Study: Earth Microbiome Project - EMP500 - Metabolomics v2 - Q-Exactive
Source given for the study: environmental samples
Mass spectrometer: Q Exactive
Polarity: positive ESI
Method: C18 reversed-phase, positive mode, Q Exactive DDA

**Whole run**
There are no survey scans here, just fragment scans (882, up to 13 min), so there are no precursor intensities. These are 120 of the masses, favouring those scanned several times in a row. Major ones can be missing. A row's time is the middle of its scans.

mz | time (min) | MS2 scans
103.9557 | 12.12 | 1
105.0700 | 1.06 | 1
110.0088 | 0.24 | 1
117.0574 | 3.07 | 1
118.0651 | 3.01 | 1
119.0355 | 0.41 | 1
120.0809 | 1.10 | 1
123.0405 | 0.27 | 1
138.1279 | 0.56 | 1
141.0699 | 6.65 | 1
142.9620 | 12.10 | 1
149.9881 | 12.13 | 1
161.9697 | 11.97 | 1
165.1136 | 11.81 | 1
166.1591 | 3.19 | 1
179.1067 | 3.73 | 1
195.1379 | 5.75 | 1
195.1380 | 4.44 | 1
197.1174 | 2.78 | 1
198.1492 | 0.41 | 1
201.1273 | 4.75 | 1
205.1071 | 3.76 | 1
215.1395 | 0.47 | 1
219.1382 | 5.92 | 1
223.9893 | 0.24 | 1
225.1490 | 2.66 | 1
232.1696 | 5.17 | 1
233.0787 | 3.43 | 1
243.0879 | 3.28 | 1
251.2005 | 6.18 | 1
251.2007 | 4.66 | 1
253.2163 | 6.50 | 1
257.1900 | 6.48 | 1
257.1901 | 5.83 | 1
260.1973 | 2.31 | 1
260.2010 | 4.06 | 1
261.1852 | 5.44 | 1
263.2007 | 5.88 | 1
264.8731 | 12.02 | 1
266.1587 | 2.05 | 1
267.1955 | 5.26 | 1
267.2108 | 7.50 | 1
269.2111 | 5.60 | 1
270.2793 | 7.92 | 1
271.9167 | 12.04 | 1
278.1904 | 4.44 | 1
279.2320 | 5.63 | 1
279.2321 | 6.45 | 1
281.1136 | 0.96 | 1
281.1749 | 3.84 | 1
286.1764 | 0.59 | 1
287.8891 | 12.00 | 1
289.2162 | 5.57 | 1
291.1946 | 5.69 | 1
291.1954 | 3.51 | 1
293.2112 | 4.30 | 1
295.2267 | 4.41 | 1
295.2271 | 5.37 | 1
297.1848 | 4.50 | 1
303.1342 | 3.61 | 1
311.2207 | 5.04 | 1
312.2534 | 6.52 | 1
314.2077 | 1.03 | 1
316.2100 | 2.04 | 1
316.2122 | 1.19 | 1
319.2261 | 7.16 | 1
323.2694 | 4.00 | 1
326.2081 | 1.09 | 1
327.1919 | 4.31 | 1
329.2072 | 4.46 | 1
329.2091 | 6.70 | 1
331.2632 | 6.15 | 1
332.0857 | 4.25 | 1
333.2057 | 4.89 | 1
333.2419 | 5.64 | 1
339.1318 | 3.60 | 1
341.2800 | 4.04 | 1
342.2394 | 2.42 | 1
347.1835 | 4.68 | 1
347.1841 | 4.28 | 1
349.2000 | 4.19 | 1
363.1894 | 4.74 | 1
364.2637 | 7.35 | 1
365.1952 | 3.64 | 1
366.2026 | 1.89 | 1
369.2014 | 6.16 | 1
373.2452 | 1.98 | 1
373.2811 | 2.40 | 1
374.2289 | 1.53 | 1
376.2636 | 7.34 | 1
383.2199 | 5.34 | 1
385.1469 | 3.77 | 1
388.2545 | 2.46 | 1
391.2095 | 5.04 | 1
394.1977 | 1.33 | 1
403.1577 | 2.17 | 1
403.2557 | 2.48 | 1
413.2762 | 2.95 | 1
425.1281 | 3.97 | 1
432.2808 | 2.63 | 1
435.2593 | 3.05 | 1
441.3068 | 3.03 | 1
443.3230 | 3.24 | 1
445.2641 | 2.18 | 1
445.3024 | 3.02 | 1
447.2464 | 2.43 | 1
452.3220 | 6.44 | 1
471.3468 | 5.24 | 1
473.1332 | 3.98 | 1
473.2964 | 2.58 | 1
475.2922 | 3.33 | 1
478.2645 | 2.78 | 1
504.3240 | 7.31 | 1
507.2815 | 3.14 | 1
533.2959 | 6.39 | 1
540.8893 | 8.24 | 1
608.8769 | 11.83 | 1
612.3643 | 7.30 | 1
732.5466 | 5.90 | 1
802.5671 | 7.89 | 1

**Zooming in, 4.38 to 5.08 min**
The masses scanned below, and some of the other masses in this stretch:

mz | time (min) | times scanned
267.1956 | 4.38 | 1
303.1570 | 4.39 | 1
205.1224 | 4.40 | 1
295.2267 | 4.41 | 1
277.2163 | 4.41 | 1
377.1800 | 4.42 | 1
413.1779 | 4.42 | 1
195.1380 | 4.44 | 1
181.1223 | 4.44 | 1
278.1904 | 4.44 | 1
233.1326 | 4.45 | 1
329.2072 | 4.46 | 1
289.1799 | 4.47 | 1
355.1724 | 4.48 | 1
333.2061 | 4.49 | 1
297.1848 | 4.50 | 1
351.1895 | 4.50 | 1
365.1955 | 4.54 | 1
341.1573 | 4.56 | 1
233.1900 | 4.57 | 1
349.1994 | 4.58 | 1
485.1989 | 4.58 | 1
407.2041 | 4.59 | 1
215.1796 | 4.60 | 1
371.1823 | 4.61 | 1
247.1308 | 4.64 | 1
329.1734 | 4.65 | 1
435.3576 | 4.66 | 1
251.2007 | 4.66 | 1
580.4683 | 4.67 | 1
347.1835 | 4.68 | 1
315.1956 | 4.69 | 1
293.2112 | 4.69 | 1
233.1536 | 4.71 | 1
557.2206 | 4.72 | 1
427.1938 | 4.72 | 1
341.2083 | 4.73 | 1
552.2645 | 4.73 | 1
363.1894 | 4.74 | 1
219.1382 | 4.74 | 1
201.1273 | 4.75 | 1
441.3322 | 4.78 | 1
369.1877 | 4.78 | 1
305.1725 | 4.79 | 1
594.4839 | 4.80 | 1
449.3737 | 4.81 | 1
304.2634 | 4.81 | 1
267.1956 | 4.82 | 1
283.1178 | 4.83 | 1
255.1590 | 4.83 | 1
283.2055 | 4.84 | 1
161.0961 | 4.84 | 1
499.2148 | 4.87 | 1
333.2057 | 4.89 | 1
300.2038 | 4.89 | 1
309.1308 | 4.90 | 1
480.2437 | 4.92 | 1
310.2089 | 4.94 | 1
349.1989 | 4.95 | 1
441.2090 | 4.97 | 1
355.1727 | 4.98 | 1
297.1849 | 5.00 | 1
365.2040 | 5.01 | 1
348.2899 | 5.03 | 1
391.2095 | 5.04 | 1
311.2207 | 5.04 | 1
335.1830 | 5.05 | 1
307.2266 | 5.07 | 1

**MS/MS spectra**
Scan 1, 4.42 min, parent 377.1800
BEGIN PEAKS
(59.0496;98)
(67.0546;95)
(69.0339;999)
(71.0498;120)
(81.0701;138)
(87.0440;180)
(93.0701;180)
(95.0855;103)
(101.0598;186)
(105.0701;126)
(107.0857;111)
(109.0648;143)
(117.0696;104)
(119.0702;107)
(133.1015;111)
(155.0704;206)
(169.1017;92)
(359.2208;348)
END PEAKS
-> Ion C17H29O9+, likely [M+H]+ of C17H28O9; structure open. (p = 0.86). Likely class: Carboxylic acids and derivatives. This scan alone may not settle the call.
Annotated peaks:
  169.1017 C13H13+
  155.0704 C8H11O3+
  133.1015 C10H13+
  119.0702 C5H11O3+
  117.0696 C9H9+
  109.0648 C7H9O+
  107.0857 C8H11+
  105.0701 C8H9+
  101.0598 C5H9O2+
  95.0855 C7H11+
  93.0701 C7H9+
  87.0440 C4H7O2+
  81.0701 C6H9+
  71.0498 C4H7O+
  69.0339 C4H5O+
  67.0546 C5H7+
  59.0496 C3H7O+
Structure candidates for C17H28O9 [M+H]+, most likely first:
  COC(=O)CC(C)OC(=O)CC(C)OC(=O)CC(C)OC(=O)CC(C)O (in silico) (0.12)
  COC(C)CC(=O)OC(C)CC(=O)OC(C)CC(=O)OC(C)CC(=O)O (in silico) (0.03)
  none of these (0.85)

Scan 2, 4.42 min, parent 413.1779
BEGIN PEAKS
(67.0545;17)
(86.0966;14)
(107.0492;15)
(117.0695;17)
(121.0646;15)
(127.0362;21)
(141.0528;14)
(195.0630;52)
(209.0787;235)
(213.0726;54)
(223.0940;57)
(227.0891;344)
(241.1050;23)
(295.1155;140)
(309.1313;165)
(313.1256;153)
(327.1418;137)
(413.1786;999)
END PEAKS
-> Ion C18H30NaO9+, likely [M+Na]+ of C18H30O9; structure open. (p = 0.97).
Annotated peaks:
  413.1786 precursor
  327.1418 C14H24NaO7+ (loss of C4H6O2)
  313.1256 C13H22NaO7+ (loss of C5H8O2)
  309.1313 C14H22NaO6+ (loss of C4H8O3)
  295.1155 C13H20NaO6+ (loss of C5H10O3)
  241.1050 C10H18NaO5+ (loss of C8H12O4)
  227.0891 C9H16NaO5+ (loss of C9H14O4)
  223.0940 C10H16NaO4+ (loss of C8H14O5)
  213.0726 C8H14NaO5+
  209.0787 C9H14NaO4+
  195.0630 C8H12NaO4+
  141.0528 C5H10NaO3+
  127.0362 C4H8NaO3+
  121.0646 C8H9O+
  117.0695 C9H9+
  107.0492 C7H7O+
  67.0545 C5H7+

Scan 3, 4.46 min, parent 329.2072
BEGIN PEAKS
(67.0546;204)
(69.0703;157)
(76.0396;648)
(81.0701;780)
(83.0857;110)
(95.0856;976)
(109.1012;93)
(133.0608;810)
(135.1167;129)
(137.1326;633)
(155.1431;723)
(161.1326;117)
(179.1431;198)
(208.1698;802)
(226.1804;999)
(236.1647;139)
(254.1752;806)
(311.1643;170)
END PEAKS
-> Level 4: C16H28N2O5 | [M+H]+.
Annotated peaks:
  254.1752 C14H24NO3+ (loss of C2H5NO2)
  236.1647 C14H22NO2+ (loss of C2H7NO3)
  226.1804 C13H24NO2+ (loss of C3H5NO3)
  208.1698 C13H22NO+ (loss of C3H7NO4)
  179.1431 C12H19O+ (loss of C4H10N2O4)
  161.1326 C12H17+ (loss of C4H12N2O5)
  155.1431 C10H19O+ (loss of C6H10N2O4)
  137.1326 C10H17+ (loss of C6H12N2O5)
  135.1167 C10H15+ (loss of C6H14N2O5)
  133.0608 C4H9N2O3+ (loss of C12H20O2)
  109.1012 C8H13+
  95.0856 C7H11+
  83.0857 C6H11+
  81.0701 C6H9+
  76.0396 C2H6NO2+
  69.0703 C5H9+
  67.0546 C5H7+

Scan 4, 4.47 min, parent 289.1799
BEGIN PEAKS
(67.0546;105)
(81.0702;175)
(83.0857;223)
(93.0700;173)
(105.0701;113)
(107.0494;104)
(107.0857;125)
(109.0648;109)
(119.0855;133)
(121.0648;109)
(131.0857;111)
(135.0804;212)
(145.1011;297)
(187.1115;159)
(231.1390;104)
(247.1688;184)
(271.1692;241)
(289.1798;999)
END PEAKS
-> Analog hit: Prostaglandin A1 | CCCCCC(O)C=CC1C=CC(=O)C1CCCCCCC(=O)O | [M+H-H2O]+ | delta -30.0470 | -C2H6. 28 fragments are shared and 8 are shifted. That gives C18H25O3+. Treat the relationship as a lead only.
Annotated peaks:
  289.1798 precursor
  271.1692 C18H23O2+ (loss of H2O)
  187.1115 C13H15O+ (loss of C5H10O2)
  145.1011 C11H13+ (loss of C7H12O3)
  135.0804 C9H11O+ (loss of C9H14O2)
  131.0857 C10H11+ (loss of C8H14O3)
  121.0648 C8H9O+ (loss of C10H16O2)
  119.0855 C9H11+ (loss of C9H14O3)
  109.0648 C7H9O+ (loss of C11H16O2)
  107.0857 C8H11+ (loss of C10H14O3)
  107.0494 C7H7O+ (loss of C11H18O2)
  105.0701 C8H9+ (loss of C10H16O3)
  93.0700 C7H9+ (loss of C11H16O3)
  83.0857 C6H11+
  81.0702 C6H9+
  67.0546 C5H7+

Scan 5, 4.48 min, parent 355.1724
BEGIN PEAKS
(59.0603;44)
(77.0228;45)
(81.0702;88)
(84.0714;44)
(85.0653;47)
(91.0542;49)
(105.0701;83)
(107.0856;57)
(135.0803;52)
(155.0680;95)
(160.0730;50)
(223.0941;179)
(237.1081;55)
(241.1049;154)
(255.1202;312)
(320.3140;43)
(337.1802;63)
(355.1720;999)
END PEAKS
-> Tentative composition C16H28NaO7+. (p = 0.53).
Annotated peaks:
  355.1720 precursor
  255.1202 C11H20NaO5+ (loss of C5H8O2)
  241.1049 C10H18NaO5+ (loss of C6H10O2)
  223.0941 C10H16NaO4+ (loss of C6H12O3)
  155.0680 C6H12NaO3+
  135.0803 C9H11O+
  107.0856 C8H11+
  105.0701 C8H9+
  91.0542 C7H7+
  85.0653 C5H9O+
  81.0702 C6H9+
  77.0228 C2H5O3+

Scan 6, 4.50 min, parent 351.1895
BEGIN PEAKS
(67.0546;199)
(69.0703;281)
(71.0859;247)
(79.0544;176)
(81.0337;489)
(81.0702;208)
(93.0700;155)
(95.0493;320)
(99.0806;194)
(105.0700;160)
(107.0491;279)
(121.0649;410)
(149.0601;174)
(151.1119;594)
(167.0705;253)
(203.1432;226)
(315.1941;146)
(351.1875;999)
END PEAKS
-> Appears at about the same time as scan 3, and together they fit one molecule, C16H28N2O5, as [M+H]+ there and [M+Na]+ here. Without that clue: By mass alone: 167.0705 C9H11O3+, 151.1119 C10H15O+, 121.0649 C8H9O+, 107.0491 C7H7O+, 105.0700 C8H9+, 99.0806 C6H11O+, 95.0493 C6H7O+, 93.0700 C7H9+, 81.0702 C6H9+, 81.0337 C5H5O+, 79.0544 C6H7+, 71.0859 C5H11+, 69.0703 C5H9+, 67.0546 C5H7+.

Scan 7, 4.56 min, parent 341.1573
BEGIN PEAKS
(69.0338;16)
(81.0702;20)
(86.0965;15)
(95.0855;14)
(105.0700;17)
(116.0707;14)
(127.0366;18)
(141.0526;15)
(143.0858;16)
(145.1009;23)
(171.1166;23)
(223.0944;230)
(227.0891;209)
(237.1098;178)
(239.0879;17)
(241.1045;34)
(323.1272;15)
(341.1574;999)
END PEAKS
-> Ion C15H26NaO7+, likely [M+Na]+ of C15H26O7; structure open. (p = 0.92).
Annotated peaks:
  341.1574 precursor
  241.1045 C10H18NaO5+ (loss of C5H8O2)
  237.1098 C11H18NaO4+ (loss of C4H8O3)
  227.0891 C9H16NaO5+ (loss of C6H10O2)
  223.0944 C10H16NaO4+ (loss of C5H10O3)
  171.1166 C13H15+
  145.1009 C11H13+
  143.0858 C11H11+
  141.0526 C5H10NaO3+
  127.0366 C4H8NaO3+
  105.0700 C8H9+
  95.0855 C7H11+
  81.0702 C6H9+
  69.0338 C4H5O+

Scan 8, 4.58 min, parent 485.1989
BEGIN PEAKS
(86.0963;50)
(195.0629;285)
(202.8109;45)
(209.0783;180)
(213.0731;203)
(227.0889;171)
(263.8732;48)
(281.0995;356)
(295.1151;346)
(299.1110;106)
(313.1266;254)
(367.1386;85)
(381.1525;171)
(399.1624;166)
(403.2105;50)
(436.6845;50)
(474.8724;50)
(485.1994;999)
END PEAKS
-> By mass alone: 86.0963 C5H12N+.

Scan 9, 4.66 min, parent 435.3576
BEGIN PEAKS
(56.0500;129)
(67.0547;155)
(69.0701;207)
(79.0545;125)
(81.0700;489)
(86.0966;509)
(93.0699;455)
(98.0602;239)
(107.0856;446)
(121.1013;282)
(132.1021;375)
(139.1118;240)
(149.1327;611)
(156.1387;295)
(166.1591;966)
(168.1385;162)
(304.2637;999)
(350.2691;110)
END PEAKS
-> Ranked ion formulas (unconfirmed): C26H47N2O3+, score 0.61. If right, neutral C26H46N2O3, [M+H]+. Under C26H47N2O3+: assigned product ions: 350.2691 C21H36NO3+, 304.2637 C20H34NO+, 168.1385 C10H18NO+, 166.1591 C11H20N+, 156.1387 C9H18NO+, 149.1327 C11H17+, 139.1118 C9H15O+, 132.1021 C6H14NO2+, 121.1013 C9H13+, 107.0856 C8H11+, 98.0602 C5H8NO+, 93.0699 C7H9+, 86.0966 C5H12N+, 81.0700 C6H9+, 79.0545 C6H7+, 69.0701 C5H9+, 67.0547 C5H7+, 56.0500 C3H6N+.

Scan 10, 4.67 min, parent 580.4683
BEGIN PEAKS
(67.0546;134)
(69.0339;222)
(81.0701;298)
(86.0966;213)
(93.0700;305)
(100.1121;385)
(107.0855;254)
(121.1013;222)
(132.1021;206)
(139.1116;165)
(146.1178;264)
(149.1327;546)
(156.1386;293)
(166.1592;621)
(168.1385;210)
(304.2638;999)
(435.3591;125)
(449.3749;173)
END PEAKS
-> Ranked ion formulas (unconfirmed): C33H62N3O5+, score 0.59. Under C33H62N3O5+: fragment formulas: 449.3749 C27H49N2O3+, 435.3591 C26H47N2O3+, 304.2638 C20H34NO+, 168.1385 C10H18NO+, 166.1592 C11H20N+, 156.1386 C9H18NO+, 149.1327 C11H17+, 146.1178 C7H16NO2+, 139.1116 C9H15O+, 132.1021 C6H14NO2+, 121.1013 C9H13+, 107.0855 C8H11+, 100.1121 C6H14N+, 93.0700 C7H9+, 86.0966 C5H12N+, 81.0701 C6H9+, 69.0339 C4H5O+, 67.0546 C5H7+.

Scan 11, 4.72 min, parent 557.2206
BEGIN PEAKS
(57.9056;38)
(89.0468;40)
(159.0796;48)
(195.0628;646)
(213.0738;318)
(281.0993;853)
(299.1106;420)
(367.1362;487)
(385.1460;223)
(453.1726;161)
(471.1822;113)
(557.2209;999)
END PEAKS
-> [M+Na]+ of C24H38O13, probably CC(O)CC(=O)OC(C)CC(=O)OC(C)CC(=O)OC(C)CC(=O)OC(C)CC(=O)OC(C)CC(=O)O. (p = 0.79).
Annotated peaks:
  557.2209 precursor
  453.1726 C20H30NaO10+ (loss of C4H8O3)
  385.1460 C16H26NaO9+ (loss of C8H12O4)
  367.1362 C16H24NaO8+ (loss of C8H14O5)
  299.1106 C12H20NaO7+
  281.0993 C12H18NaO6+
  213.0738 C8H14NaO5+
  195.0628 C8H12NaO4+
Structure candidates for C24H38O13 [M+Na]+, most likely first:
  CC(O)CC(=O)OC(C)CC(=O)OC(C)CC(=O)OC(C)CC(=O)OC(C)CC(=O)OC(C)CC(=O)O (0.79)
  none of these (0.21)

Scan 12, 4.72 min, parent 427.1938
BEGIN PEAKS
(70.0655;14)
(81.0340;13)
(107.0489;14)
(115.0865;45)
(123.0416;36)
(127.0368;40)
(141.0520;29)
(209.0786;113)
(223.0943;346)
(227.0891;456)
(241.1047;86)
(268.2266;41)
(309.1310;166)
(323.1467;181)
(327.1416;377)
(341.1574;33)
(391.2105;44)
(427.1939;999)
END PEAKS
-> Ion C19H32NaO9+, likely [M+Na]+ of C19H32O9; structure open. (p = 0.95).
Annotated peaks:
  427.1939 precursor
  341.1574 C15H26NaO7+ (loss of C4H6O2)
  327.1416 C14H24NaO7+ (loss of C5H8O2)
  323.1467 C15H24NaO6+ (loss of C4H8O3)
  309.1310 C14H22NaO6+ (loss of C5H10O3)
  241.1047 C10H18NaO5+ (loss of C9H14O4)
  227.0891 C9H16NaO5+
  223.0943 C10H16NaO4+
  209.0786 C9H14NaO4+
  141.0520 C5H10NaO3+
  127.0368 C4H8NaO3+
  123.0416 C5H8NaO2+

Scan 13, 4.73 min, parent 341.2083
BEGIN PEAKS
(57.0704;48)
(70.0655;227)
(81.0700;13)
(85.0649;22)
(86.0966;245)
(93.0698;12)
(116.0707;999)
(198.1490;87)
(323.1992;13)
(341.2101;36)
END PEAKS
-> Ion C17H29N2O5+, likely [M+H]+ of C17H28N2O5; structure open. (p = 0.99). Likely class: Carboxylic acids and derivatives.
Annotated peaks:
  341.2101 precursor
  198.1490 C11H20NO2+ (loss of C6H9NO3)
  116.0707 C5H10NO2+
  86.0966 C5H12N+
  70.0655 C4H8N+
  57.0704 C4H9+
Structure candidates for C17H28N2O5 [M+H]+, most likely first:
  CCC(C)C(=O)C(=O)NC(C(=O)N1CCCC1C(=O)O)C(C)CC (in silico) (0.08)
  CCC(C)C(NC(=O)C(=O)CC(C)C)C(=O)N1CCCC1C(=O)O (in silico) (0.03)
  none of these (0.89)

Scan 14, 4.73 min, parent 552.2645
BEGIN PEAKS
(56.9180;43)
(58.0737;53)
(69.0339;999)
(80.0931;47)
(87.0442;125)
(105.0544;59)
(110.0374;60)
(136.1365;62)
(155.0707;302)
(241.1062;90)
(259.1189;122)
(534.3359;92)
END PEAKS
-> Comes out with scan 11, and together they fit one molecule, C24H38O13, as [M+Na]+ there and [M+NH4]+ here. [M+NH4]+ of C24H38O13, probably CC(O)CC(=O)OC(C)CC(=O)OC(C)CC(=O)OC(C)CC(=O)OC(C)CC(=O)OC(C)CC(=O)O. (p = 0.77). Likely class: Carboxylic acids and derivatives.
Annotated peaks:
  241.1062 C12H17O5+
  155.0707 C8H11O3+
  105.0544 C4H9O3+
  87.0442 C4H7O2+
  69.0339 C4H5O+
Structure candidates for C24H38O13 [M+NH4]+, most likely first:
  CC(O)CC(=O)OC(C)CC(=O)OC(C)CC(=O)OC(C)CC(=O)OC(C)CC(=O)OC(C)CC(=O)O (0.77)
  none of these (0.23)

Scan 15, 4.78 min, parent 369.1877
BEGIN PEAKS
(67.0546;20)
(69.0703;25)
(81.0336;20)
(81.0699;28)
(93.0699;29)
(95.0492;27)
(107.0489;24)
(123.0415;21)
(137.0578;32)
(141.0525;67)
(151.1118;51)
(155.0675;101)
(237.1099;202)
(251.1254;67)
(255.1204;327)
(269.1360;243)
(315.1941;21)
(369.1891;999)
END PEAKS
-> Ion C17H30NaO7+, likely [M+Na]+ of C17H30O7; structure open. (p = 0.95).
Annotated peaks:
  369.1891 precursor
  269.1360 C12H22NaO5+ (loss of C5H8O2)
  255.1204 C11H20NaO5+ (loss of C6H10O2)
  251.1254 C12H20NaO4+ (loss of C5H10O3)
  237.1099 C11H18NaO4+ (loss of C6H12O3)
  155.0675 C6H12NaO3+
  151.1118 C10H15O+
  141.0525 C5H10NaO3+
  137.0578 C6H10NaO2+
  123.0415 C5H8NaO2+
  107.0489 C7H7O+
  95.0492 C6H7O+
  93.0699 C7H9+
  81.0699 C6H9+
  81.0336 C5H5O+
  69.0703 C5H9+
  67.0546 C5H7+

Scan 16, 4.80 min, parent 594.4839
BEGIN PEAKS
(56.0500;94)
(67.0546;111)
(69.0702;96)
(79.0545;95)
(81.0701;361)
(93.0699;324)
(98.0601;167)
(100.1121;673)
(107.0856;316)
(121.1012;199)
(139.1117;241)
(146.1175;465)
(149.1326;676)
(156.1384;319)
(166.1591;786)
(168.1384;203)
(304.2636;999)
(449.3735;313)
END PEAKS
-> Tentative composition C34H64N3O5+. (p = 0.53).
Annotated peaks:
  449.3735 C27H49N2O3+ (loss of C7H15NO2)
  304.2636 C20H34NO+
  168.1384 C10H18NO+
  166.1591 C11H20N+
  156.1384 C9H18NO+
  149.1326 C11H17+
  146.1175 C7H16NO2+
  139.1117 C9H15O+
  121.1012 C9H13+
  107.0856 C8H11+
  100.1121 C6H14N+
  98.0601 C5H8NO+
  93.0699 C7H9+
  81.0701 C6H9+
  79.0545 C6H7+
  69.0702 C5H9+
  67.0546 C5H7+
  56.0500 C3H6N+

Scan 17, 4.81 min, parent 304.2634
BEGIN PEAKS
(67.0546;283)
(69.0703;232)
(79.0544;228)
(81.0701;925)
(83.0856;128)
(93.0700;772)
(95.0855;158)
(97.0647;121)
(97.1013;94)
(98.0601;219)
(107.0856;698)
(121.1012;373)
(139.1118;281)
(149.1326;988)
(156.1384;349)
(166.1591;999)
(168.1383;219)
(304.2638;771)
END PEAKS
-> The ion is C20H34NO+. (p = 0.99).
Annotated peaks:
  304.2638 precursor
  168.1383 C10H18NO+ (loss of C10H16)
  166.1591 C11H20N+ (loss of C9H14O)
  156.1384 C9H18NO+ (loss of C11H16)
  149.1326 C11H17+ (loss of C9H17NO)
  139.1118 C9H15O+ (loss of C11H19N)
  121.1012 C9H13+ (loss of C11H21NO)
  107.0856 C8H11+ (loss of C12H23NO)
  98.0601 C5H8NO+
  97.1013 C7H13+
  97.0647 C6H9O+
  95.0855 C7H11+
  93.0700 C7H9+
  83.0856 C6H11+
  81.0701 C6H9+
  79.0544 C6H7+
  69.0703 C5H9+
  67.0546 C5H7+

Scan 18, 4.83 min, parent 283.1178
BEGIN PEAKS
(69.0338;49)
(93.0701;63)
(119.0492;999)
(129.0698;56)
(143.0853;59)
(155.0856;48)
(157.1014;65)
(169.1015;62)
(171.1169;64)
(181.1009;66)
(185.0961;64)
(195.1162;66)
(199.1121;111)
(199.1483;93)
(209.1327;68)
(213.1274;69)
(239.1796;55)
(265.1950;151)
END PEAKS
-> Ion C14H19O6+, likely [M+H]+ of C14H18O6; structure open. (p = 0.72).
Annotated peaks:
  185.0961 C13H13O+
  171.1169 C13H15+ (loss of CH4O6)
  169.1015 C13H13+
  157.1014 C12H13+ (loss of C2H6O6)
  155.0856 C12H11+
  143.0853 C11H11+ (loss of C3H8O6)
  129.0698 C10H9+ (loss of C4H10O6)
  119.0492 C8H7O+ (loss of C6H12O5)
  93.0701 C7H9+ (loss of C7H10O6)
  69.0338 C4H5O+

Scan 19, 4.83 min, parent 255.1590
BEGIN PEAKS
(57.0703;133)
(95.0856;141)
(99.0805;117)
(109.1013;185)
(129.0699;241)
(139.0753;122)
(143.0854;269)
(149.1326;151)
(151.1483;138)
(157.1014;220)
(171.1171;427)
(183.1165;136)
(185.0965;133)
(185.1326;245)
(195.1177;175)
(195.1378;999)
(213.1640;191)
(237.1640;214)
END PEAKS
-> Tentative composition C14H23O4+. (p = 0.71).
Annotated peaks:
  195.1378 C12H19O2+ (loss of C2H4O2)
  185.0965 C13H13O+
  183.1165 C14H15+
  171.1171 C13H15+
  157.1014 C12H13+
  151.1483 C11H19+ (loss of C3H4O4)
  149.1326 C11H17+ (loss of C3H6O4)
  143.0854 C11H11+
  139.0753 C8H11O2+ (loss of C6H12O2)
  129.0699 C10H9+
  109.1013 C8H13+ (loss of C6H10O4)
  99.0805 C6H11O+ (loss of C8H12O3)
  95.0856 C7H11+ (loss of C7H12O4)
  57.0703 C4H9+ (loss of C10H14O4)

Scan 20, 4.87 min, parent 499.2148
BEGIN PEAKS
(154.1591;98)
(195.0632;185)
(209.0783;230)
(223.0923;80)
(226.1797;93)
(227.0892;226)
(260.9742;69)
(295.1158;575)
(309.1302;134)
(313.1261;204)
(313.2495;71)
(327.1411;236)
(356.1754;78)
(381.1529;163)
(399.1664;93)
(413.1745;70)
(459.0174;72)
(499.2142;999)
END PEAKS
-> Ion C22H36NaO11+, likely [M+Na]+ of C22H36O11; structure open. (p = 0.94).
Annotated peaks:
  499.2142 precursor
  399.1664 C19H27O9+
  381.1529 C17H26NaO8+ (loss of C5H10O3)
  327.1411 C14H24NaO7+ (loss of C8H12O4)
  313.1261 C13H22NaO7+ (loss of C9H14O4)
  309.1302 C14H22NaO6+ (loss of C8H14O5)
  295.1158 C13H20NaO6+
  227.0892 C9H16NaO5+
  209.0783 C9H14NaO4+
  195.0632 C8H12NaO4+

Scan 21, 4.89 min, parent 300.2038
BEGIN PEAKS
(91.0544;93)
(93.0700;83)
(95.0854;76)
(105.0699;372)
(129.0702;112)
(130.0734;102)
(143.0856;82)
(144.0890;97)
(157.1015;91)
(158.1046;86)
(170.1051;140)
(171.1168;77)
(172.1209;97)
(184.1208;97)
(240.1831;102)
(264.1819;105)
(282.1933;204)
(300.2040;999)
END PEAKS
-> The ion is C20H27O2+. The selected precursor is its M+1 isotope peak.

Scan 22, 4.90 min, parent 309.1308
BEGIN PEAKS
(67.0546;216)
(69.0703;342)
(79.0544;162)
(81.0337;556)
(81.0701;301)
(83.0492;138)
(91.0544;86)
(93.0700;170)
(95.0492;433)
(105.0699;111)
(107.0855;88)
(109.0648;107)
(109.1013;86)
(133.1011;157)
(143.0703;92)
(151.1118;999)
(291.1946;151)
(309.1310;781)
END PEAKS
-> Tentative composition C14H22NaO6+. Another ion of the same compound would help confirm this. (p = 0.82).
Annotated peaks:
  309.1310 precursor
  151.1118 C10H15O+ (loss of C4H7NaO5)
  143.0703 C7H11O3+ (loss of C7H11NaO3)
  133.1011 C10H13+ (loss of C4H9NaO6)
  109.1013 C8H13+
  109.0648 C7H9O+
  107.0855 C8H11+
  105.0699 C8H9+
  95.0492 C6H7O+
  93.0700 C7H9+
  91.0544 C7H7+
  83.0492 C5H7O+
  81.0701 C6H9+
  81.0337 C5H5O+
  79.0544 C6H7+
  69.0703 C5H9+
  67.0546 C5H7+

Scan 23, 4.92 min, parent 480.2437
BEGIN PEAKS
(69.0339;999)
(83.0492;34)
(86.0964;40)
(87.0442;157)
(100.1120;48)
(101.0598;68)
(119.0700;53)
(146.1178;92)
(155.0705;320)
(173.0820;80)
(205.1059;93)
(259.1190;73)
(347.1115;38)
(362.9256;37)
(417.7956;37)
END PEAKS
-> Ion C21H38NO11+, likely [M+NH4]+ of C21H34O11; structure open. (p = 0.98). Likely class: Carboxylic acids and derivatives.
Annotated peaks:
  155.0705 C8H11O3+
  119.0700 C5H11O3+
  101.0598 C5H9O2+
  87.0442 C4H7O2+
  69.0339 C4H5O+
Structure candidates for C21H34O11 [M+NH4]+, most likely first:
  COC(=O)CC(C)OC(=O)CC(C)OC(=O)CC(C)OC(=O)CC(C)OC(=O)CC(C)O (in silico) (0.20)
  none of these (0.80)

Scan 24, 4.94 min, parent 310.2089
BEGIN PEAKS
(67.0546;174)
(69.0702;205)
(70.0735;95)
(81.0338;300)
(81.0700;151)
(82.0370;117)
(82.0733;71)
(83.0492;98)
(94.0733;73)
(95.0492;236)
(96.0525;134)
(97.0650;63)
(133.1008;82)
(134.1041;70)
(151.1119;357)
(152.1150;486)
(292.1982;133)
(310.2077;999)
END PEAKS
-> Losses from the precursor: H2O to 292.1982. By mass alone: 97.0650 C6H9O+, 95.0492 C6H7O+, 83.0492 C5H7O+, 81.0700 C6H9+, 81.0338 C5H5O+, 69.0702 C5H9+, 67.0546 C5H7+.

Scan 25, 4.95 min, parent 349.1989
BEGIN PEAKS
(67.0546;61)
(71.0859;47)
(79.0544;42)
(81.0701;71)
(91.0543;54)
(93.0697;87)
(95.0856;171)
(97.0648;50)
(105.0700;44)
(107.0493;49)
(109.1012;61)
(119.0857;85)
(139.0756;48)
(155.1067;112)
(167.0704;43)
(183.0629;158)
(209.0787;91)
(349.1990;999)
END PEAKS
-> Tentative composition C18H30NaO5+. (p = 0.55).
Annotated peaks:
  349.1990 precursor
  209.0787 C9H14NaO4+ (loss of C9H16O)
  183.0629 C7H12NaO4+ (loss of C11H18O)
  167.0704 C9H11O3+ (loss of C9H19NaO2)
  155.1067 C9H15O2+ (loss of C9H15NaO3)
  139.0756 C8H11O2+
  119.0857 C9H11+
  109.1012 C8H13+
  107.0493 C7H7O+
  105.0700 C8H9+
  97.0648 C6H9O+
  95.0856 C7H11+
  93.0697 C7H9+
  91.0543 C7H7+
  81.0701 C6H9+
  79.0544 C6H7+
  71.0859 C5H11+
  67.0546 C5H7+

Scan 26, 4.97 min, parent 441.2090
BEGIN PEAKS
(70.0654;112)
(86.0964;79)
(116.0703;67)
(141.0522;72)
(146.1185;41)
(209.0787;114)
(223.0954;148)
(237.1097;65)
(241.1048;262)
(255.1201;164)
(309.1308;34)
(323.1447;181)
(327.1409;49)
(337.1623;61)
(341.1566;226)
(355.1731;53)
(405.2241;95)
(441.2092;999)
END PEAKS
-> By mass alone: 116.0703 C5H10NO2+, 86.0964 C5H12N+, 70.0654 C4H8N+. Often a marker: 86.0964 (leucine or isoleucine immonium), 70.0654 (proline immonium); isomers are possible.

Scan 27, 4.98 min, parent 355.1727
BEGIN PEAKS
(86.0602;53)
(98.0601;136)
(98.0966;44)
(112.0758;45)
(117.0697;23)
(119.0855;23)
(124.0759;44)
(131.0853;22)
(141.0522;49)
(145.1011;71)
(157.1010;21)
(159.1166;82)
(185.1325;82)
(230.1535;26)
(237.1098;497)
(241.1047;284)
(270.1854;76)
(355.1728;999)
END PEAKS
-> Ion C16H28NaO7+, likely [M+Na]+ of C16H28O7; structure open. (p = 0.76).
Annotated peaks:
  355.1728 precursor
  241.1047 C10H18NaO5+ (loss of C6H10O2)
  237.1098 C11H18NaO4+ (loss of C5H10O3)
  185.1325 C14H17+
  159.1166 C12H15+
  157.1010 C12H13+
  145.1011 C11H13+
  141.0522 C5H10NaO3+
  131.0853 C10H11+
  119.0855 C9H11+
  117.0697 C9H9+
Structure candidates for C16H28O7 [M+Na]+, most likely first:
  COC(=O)C(OC(=O)C(OC(=O)C(O)C(C)C)C(C)C)C(C)C (0.17)
  none of these (0.83)

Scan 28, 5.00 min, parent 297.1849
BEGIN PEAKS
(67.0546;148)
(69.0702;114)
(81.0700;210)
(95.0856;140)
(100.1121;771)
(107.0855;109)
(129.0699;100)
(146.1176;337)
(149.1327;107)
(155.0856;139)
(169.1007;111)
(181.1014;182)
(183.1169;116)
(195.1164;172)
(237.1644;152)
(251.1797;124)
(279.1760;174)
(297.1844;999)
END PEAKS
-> Tentative composition C20H25O2+. (p = 0.86).
Annotated peaks:
  297.1844 precursor
  251.1797 C19H23+ (loss of CH2O2)
  237.1644 C18H21+ (loss of C2H4O2)
  195.1164 C15H15+ (loss of C5H10O2)
  183.1169 C14H15+ (loss of C6H10O2)
  181.1014 C14H13+ (loss of C6H12O2)
  169.1007 C13H13+ (loss of C7H12O2)
  155.0856 C12H11+ (loss of C8H14O2)
  149.1327 C11H17+ (loss of C9H8O2)
  129.0699 C10H9+ (loss of C10H16O2)
  107.0855 C8H11+ (loss of C12H14O2)
  95.0856 C7H11+
  81.0700 C6H9+
  69.0702 C5H9+
  67.0546 C5H7+

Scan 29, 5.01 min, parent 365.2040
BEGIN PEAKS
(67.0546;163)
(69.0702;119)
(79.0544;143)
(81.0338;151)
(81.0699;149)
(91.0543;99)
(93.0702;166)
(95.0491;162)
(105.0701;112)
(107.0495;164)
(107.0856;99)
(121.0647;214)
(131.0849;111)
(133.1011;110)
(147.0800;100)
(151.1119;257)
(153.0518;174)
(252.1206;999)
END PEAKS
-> By mass alone: 151.1119 C10H15O+, 133.1011 C10H13+, 121.0647 C8H9O+, 107.0856 C8H11+, 107.0495 C7H7O+, 105.0701 C8H9+, 95.0491 C6H7O+, 93.0702 C7H9+, 91.0543 C7H7+, 81.0699 C6H9+, 81.0338 C5H5O+, 79.0544 C6H7+, 69.0702 C5H9+, 67.0546 C5H7+.

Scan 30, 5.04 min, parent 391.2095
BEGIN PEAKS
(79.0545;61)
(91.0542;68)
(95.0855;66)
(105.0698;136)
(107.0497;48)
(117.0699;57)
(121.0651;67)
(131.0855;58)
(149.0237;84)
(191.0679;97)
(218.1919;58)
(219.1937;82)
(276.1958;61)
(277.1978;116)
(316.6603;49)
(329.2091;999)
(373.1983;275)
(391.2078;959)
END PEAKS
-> Tentative composition C20H32NaO6+. (p = 0.83).
Annotated peaks:
  391.2078 precursor
  373.1983 C20H30NaO5+ (loss of H2O)
  329.2091 C19H30NaO3+ (loss of CH2O3)
  191.0679 C9H12NaO3+
  149.0237 C8H5O3+
  131.0855 C10H11+
  121.0651 C8H9O+
  117.0699 C9H9+
  107.0497 C7H7O+
  105.0698 C8H9+
  95.0855 C7H11+
  91.0542 C7H7+
  79.0545 C6H7+

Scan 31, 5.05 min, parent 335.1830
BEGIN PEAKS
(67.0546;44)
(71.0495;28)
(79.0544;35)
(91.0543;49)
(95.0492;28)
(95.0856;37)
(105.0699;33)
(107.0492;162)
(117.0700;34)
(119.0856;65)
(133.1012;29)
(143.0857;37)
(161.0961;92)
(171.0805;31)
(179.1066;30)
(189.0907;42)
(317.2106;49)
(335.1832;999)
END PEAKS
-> Tentative composition C17H28NaO5+. Another ion of the same compound would help confirm this. (p = 0.82).
Annotated peaks:
  335.1832 precursor
  179.1066 C11H15O2+ (loss of C6H13NaO3)
  171.0805 C12H11O+
  161.0961 C11H13O+
  143.0857 C11H11+
  133.1012 C10H13+
  119.0856 C9H11+
  117.0700 C9H9+
  107.0492 C7H7O+
  105.0699 C8H9+
  95.0856 C7H11+
  95.0492 C6H7O+
  91.0543 C7H7+
  79.0544 C6H7+
  71.0495 C4H7O+
  67.0546 C5H7+

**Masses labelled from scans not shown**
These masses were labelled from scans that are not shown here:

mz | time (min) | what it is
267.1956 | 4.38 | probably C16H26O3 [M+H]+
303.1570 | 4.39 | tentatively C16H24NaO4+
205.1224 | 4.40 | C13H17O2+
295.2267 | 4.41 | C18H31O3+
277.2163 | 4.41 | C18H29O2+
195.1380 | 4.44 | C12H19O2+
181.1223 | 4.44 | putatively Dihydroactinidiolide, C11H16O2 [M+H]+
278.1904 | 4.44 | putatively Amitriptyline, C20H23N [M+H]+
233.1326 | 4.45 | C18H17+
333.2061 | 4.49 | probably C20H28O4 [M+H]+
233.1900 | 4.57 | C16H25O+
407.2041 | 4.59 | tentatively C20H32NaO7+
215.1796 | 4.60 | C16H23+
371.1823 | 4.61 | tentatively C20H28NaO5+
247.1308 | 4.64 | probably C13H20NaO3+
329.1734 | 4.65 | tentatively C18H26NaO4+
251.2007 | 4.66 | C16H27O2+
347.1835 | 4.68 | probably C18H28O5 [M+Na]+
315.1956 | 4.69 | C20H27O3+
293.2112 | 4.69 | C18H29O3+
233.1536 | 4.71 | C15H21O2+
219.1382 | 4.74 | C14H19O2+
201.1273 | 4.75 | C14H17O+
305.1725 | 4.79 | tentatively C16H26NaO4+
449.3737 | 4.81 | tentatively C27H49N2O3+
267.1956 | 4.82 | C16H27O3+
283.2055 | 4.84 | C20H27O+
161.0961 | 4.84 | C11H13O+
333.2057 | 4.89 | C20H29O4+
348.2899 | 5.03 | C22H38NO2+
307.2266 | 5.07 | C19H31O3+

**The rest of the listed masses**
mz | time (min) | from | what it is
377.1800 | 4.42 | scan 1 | probably C17H28O9 [M+H]+
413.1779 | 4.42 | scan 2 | probably C18H30O9 [M+Na]+
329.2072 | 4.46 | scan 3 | probably C16H28N2O5 [M+H]+
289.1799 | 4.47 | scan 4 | C18H25O3+
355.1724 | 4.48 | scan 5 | tentatively C16H28NaO7+
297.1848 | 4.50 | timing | probably [M+H-2H2O]+ of the molecule that gives 333.2061 (C20H28O4)
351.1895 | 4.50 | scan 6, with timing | probably [M+Na]+ of the molecule that gives 329.2072 (C16H28N2O5)
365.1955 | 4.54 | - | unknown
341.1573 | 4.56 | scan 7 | probably C15H26O7 [M+Na]+
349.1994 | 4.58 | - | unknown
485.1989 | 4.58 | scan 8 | unknown
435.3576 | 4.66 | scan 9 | unknown
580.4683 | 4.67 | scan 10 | unknown
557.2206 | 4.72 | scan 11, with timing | probably [M+Na]+ of the molecule that gives 552.2645 (C24H38O13), usually a lab contaminant
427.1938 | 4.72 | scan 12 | probably C19H32O9 [M+Na]+
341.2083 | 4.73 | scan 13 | probably C17H28N2O5 [M+H]+
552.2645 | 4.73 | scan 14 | likely CC(O)CC(=O)OC(C)CC(=O)OC(C)CC(=O)OC(C)CC(=O)OC(C)CC(=O)OC(C)CC(=O)O, C24H38O13 [M+NH4]+, usually a lab contaminant
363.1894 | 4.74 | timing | probably [M+Na]+ of the molecule that gives 341.2083 (C17H28N2O5)
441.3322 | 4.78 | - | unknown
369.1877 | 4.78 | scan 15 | probably C17H30O7 [M+Na]+
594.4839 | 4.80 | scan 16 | tentatively C34H64N3O5+
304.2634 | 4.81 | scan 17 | C20H34NO+
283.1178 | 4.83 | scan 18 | probably C14H18O6 [M+H]+
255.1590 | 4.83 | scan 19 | tentatively C14H23O4+
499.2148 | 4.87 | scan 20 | probably C22H36O11 [M+Na]+
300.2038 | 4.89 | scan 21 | perhaps an isotope peak of C20H27O2+
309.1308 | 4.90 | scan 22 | tentatively C14H22NaO6+
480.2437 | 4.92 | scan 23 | probably C21H34O11 [M+NH4]+
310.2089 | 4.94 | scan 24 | unknown
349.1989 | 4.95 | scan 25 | tentatively C18H30NaO5+
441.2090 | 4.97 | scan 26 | unknown
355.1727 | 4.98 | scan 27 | probably C16H28O7 [M+Na]+
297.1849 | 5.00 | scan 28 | tentatively C20H25O2+
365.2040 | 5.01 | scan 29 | unknown
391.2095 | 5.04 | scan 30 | tentatively C20H32NaO6+
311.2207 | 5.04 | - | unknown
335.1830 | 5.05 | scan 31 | tentatively C17H28NaO5+

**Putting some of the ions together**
- At 4.46 min, 2 masses probably come from one molecule, C16H28N2O5: 329.2072 [M+H]+ and 351.1895 [M+Na]+.
- At 4.49 min, 2 masses probably come from one molecule, C20H28O4: 333.2061 [M+H]+ and 297.1848 [M+H-2H2O]+.
- At 4.73 min, 2 masses probably come from one molecule, C17H28N2O5: 341.2083 [M+H]+ and 363.1894 [M+Na]+.
- At 4.73 min, 2 masses probably come from one molecule, likely CC(O)CC(=O)OC(C)CC(=O)OC(C)CC(=O)OC(C)CC(=O)OC(C)CC(=O)OC(C)CC(=O)O (C24H38O13), usually a lab contaminant: 552.2645 [M+NH4]+ and 557.2206 [M+Na]+.